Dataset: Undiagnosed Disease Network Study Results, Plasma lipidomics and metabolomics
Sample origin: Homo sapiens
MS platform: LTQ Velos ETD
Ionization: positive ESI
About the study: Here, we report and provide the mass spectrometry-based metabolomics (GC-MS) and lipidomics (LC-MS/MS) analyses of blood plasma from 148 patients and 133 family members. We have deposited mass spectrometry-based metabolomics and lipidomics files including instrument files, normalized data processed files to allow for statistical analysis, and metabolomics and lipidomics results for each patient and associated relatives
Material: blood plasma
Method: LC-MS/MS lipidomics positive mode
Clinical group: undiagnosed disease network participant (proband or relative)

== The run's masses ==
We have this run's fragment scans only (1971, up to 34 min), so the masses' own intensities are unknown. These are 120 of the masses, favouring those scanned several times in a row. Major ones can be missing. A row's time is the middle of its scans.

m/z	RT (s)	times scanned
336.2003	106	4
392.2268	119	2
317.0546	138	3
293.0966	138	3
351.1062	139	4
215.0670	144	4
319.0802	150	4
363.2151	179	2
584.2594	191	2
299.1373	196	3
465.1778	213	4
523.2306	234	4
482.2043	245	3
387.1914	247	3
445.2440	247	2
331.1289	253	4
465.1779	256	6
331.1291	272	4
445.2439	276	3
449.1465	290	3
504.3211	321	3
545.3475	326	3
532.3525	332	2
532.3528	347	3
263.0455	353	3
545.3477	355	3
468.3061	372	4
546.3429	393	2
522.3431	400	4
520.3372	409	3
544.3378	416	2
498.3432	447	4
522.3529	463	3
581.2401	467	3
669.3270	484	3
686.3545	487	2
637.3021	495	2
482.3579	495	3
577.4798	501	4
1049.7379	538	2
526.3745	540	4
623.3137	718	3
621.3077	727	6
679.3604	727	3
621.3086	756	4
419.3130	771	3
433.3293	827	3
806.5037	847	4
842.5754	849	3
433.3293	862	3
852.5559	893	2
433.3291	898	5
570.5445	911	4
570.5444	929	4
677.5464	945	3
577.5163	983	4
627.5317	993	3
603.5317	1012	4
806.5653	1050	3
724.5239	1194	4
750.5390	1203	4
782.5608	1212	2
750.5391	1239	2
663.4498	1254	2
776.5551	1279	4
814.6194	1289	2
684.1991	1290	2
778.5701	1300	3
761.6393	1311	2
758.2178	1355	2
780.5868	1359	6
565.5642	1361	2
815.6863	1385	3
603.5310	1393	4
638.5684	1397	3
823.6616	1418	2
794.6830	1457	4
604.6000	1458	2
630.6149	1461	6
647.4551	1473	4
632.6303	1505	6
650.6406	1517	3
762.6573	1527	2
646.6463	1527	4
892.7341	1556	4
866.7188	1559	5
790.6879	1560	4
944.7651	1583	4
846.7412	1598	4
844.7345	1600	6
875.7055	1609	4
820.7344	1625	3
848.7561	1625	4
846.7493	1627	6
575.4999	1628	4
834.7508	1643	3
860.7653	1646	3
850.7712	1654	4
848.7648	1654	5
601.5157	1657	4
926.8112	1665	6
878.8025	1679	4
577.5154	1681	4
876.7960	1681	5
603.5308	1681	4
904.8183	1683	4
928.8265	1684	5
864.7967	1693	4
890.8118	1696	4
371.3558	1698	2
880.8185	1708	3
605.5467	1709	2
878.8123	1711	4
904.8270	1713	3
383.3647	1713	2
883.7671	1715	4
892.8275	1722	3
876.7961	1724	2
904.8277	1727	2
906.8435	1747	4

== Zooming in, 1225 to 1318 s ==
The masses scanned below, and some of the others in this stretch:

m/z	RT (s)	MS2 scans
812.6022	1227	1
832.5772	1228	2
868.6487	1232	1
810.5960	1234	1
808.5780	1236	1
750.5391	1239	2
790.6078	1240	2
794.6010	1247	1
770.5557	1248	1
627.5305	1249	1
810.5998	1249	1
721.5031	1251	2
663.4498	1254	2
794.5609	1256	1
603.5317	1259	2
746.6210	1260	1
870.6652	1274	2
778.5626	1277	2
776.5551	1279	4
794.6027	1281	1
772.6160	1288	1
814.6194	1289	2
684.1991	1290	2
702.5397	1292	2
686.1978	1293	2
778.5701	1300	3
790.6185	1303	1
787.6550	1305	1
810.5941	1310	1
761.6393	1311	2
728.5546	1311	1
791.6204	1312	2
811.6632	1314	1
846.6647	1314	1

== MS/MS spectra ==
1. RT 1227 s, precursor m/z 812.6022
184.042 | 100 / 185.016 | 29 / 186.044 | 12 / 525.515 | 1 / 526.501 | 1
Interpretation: Ion formula probably C46H85NO8P+. Confidence 0.89. Likely class: Glycerophospholipids. What was isolated is the M+2 isotope of that ion.

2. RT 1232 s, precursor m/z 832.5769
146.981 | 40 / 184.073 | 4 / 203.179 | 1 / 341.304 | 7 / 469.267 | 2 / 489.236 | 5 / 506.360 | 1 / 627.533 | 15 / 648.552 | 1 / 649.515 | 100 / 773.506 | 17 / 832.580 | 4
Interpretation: Tentatively the lipid PC 38:4 (C46H84NO8P, [M+Na]+). Confidence 0.50.
Peak assignments: 146.981: C2H5NaO4P+; 341.304: C21H41O3+; 489.236: C25H39NaO6P+; 627.533: C41H71O4+; 773.506: C43H75NaO8P+; 832.580: precursor

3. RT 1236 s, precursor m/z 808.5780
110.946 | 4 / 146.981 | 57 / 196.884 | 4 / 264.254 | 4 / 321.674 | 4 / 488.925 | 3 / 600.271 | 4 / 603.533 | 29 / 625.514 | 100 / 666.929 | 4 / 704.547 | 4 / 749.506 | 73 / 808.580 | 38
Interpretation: Composition C44H84NNaO8P+; not identified further. Confidence 0.95. Likely class: Glycerophospholipids.
Peak assignments: 146.981: C2H5NaO4P+; 603.533: C39H71O4+; 749.506: C41H75NaO8P+; 808.580: precursor

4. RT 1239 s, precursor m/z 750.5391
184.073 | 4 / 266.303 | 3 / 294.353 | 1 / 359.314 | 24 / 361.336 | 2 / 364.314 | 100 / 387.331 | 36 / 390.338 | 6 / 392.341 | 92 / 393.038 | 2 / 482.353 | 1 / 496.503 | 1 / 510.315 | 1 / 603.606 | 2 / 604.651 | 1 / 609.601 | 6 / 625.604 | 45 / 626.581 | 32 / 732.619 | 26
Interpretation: Ion formula probably C43H77NO7P+. A better scan would help confirm this.

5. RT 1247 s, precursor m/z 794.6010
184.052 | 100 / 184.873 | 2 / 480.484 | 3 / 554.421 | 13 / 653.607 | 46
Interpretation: Likely the lipid PC O-38:5 (C46H84NO7P, [M+H]+). A better scan would help confirm this. Confidence 0.75.

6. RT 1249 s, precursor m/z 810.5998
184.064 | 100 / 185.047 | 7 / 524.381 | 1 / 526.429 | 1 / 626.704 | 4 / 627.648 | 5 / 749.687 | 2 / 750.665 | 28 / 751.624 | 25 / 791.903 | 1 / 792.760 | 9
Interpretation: Ion formula probably C46H85NO8P+. A better scan would help confirm this. Confidence 0.71.

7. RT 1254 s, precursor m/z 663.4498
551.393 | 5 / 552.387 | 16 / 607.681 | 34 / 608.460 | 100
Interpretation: Composition C42H64O4P+; not identified further. A better scan would help confirm this. Some main peaks are unassigned, so the spectrum may be mixed.

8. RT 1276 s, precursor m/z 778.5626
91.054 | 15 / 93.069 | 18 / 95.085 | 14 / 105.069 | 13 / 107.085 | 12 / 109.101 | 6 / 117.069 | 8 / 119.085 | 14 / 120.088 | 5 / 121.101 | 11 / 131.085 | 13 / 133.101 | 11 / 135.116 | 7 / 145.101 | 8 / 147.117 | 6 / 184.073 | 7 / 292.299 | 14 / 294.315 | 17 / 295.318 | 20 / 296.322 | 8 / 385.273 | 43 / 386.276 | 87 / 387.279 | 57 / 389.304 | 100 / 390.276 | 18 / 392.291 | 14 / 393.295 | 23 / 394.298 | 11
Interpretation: By mass alone: 147.117 C11H15+, 145.101 C11H13+, 135.116 C10H15+, 133.101 C10H13+, 131.085 C10H11+, 121.101 C9H13+, 119.085 C9H11+, 117.069 C9H9+, 109.101 C8H13+, 107.085 C8H11+, 105.069 C8H9+, 95.085 C7H11+, 93.069 C7H9+, 91.054 C7H7+. Possible markers: 91.054 (benzyl or tropylium). No formula scored well. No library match.

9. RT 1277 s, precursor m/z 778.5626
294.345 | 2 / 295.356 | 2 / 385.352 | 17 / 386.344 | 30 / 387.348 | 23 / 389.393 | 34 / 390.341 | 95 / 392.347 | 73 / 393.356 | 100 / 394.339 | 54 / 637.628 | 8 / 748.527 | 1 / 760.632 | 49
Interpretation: Ion formula probably C45H79NO7P+. What was isolated is the M+2 isotope of that ion.

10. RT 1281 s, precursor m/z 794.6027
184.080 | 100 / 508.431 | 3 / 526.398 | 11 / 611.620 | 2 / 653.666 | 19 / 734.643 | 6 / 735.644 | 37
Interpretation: Ion formula probably C46H85NO7P+. A better scan would help confirm this. Some main peaks are unassigned, so the spectrum may be mixed.

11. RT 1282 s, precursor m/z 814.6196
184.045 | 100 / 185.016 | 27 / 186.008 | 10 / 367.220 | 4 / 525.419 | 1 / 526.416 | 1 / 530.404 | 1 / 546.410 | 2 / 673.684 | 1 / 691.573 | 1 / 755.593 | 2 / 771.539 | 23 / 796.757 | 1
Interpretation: Ion formula probably C46H87NO8P+. What was isolated is the M+2 isotope of that ion.

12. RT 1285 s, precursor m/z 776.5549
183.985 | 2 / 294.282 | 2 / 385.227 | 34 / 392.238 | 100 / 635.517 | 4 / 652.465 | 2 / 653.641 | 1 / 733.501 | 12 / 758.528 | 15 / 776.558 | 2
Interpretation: Composition C45H79NO7P+; not identified further. A better scan would help confirm this.

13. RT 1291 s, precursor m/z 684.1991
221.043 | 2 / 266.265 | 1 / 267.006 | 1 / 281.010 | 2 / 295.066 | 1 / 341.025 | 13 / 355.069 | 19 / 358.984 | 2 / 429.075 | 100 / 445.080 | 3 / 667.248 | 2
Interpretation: Reads as siloxane background ion. A better scan would help confirm this. Confidence 0.93.

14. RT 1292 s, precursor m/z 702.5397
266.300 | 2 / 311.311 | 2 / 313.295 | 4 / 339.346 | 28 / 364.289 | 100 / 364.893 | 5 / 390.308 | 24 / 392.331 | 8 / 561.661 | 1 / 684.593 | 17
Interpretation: Ion formula probably C39H77NO7P+. A better scan would help confirm this. Confidence 0.70.

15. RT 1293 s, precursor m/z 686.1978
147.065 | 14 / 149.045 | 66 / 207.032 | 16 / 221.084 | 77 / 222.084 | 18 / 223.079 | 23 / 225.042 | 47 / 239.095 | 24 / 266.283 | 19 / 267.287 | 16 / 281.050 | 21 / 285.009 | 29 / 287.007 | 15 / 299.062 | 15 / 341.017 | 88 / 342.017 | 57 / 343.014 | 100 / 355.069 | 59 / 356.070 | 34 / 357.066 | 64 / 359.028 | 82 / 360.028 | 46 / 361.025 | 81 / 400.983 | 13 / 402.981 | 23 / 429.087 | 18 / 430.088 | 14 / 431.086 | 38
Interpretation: By mass alone: 149.045 C5H9O5+, 147.065 C6H11O4+. No formula scored well. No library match.

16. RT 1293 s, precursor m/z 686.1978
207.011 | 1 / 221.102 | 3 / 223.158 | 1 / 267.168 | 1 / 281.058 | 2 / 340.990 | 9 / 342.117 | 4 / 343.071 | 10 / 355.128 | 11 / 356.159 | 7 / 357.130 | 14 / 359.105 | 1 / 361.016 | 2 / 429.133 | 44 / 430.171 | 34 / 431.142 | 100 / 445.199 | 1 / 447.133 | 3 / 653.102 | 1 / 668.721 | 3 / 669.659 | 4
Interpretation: Reads as siloxane background ion. A better scan would help confirm this. Confidence 0.93.

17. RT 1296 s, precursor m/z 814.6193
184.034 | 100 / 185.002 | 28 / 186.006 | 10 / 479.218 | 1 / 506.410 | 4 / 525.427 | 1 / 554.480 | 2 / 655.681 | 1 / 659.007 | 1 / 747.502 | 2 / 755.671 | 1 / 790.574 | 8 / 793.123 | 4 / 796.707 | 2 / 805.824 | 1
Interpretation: Ion formula probably C46H87NO8P+. What was isolated is the M+2 isotope of that ion.

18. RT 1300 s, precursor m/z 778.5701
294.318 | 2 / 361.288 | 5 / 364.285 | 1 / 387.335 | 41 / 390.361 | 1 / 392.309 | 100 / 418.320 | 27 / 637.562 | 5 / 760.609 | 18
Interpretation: Composition C45H81NO7P+; not identified further. A better scan would help confirm this.

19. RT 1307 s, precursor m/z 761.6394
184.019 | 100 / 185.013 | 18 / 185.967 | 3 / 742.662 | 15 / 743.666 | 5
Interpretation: Ion formula probably C43H88N2O6P+. What was isolated is the M+2 isotope of that ion.

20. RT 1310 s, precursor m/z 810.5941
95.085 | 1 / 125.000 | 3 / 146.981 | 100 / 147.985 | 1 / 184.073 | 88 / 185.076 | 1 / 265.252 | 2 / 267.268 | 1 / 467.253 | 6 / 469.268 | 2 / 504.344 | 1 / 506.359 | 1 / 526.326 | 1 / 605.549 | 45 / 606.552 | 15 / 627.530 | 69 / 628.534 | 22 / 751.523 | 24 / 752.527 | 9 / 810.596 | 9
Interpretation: Composition C44H86NNaO8P+; not identified further. A better scan would help confirm this. Confidence 0.92.
Peak assignments: 146.981: C2H5NaO4P+; 467.253: C23H41NaO6P+; 605.549: C39H73O4+; 627.530: C39H72NaO4+; 751.523: C41H77NaO8P+; 810.596: precursor

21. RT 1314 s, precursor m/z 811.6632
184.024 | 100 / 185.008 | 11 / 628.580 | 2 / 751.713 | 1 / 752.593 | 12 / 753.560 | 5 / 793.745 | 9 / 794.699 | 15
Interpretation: Ion formula probably C47H92N2O6P+. A better scan would help confirm this.

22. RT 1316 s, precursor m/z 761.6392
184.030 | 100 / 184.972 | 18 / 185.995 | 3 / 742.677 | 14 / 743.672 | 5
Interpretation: Tentatively the lipid SM 38:1;O2 (C43H87N2O6P, [M+H]+). What was isolated is the M+2 isotope of that ion. Confidence 0.54.

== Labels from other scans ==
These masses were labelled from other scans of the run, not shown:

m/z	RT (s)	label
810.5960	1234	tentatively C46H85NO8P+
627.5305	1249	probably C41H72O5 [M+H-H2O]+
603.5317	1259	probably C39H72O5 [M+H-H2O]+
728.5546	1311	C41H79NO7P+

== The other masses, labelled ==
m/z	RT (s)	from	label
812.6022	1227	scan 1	perhaps an isotope peak of C46H85NO8P+
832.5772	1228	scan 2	tentatively PC 38:4, C46H84NO8P [M+Na]+
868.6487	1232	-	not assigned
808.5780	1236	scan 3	C44H84NNaO8P+
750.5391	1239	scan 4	tentatively C43H77NO7P+
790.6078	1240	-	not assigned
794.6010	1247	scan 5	likely PC O-38:5, C46H84NO7P [M+H]+
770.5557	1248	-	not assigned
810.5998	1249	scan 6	tentatively C46H85NO8P+
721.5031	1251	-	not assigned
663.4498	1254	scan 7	probably C42H64O4P+ (the spectrum may be mixed)
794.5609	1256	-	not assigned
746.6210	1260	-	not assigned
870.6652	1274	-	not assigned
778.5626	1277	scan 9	perhaps an isotope peak of C45H79NO7P+
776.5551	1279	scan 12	probably C45H79NO7P+
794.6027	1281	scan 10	tentatively C46H85NO7P+ (the spectrum may be mixed)
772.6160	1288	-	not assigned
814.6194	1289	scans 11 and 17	perhaps an isotope peak of C46H87NO8P+
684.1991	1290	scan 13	probably a siloxane background ion
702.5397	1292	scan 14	tentatively C39H77NO7P+
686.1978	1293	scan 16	probably a siloxane background ion
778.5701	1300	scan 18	probably C45H81NO7P+
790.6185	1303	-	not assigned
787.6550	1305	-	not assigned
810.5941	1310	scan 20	probably C44H86NNaO8P+
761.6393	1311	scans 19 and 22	perhaps an isotope peak of C43H88N2O6P+
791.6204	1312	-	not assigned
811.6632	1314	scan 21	tentatively C47H92N2O6P+
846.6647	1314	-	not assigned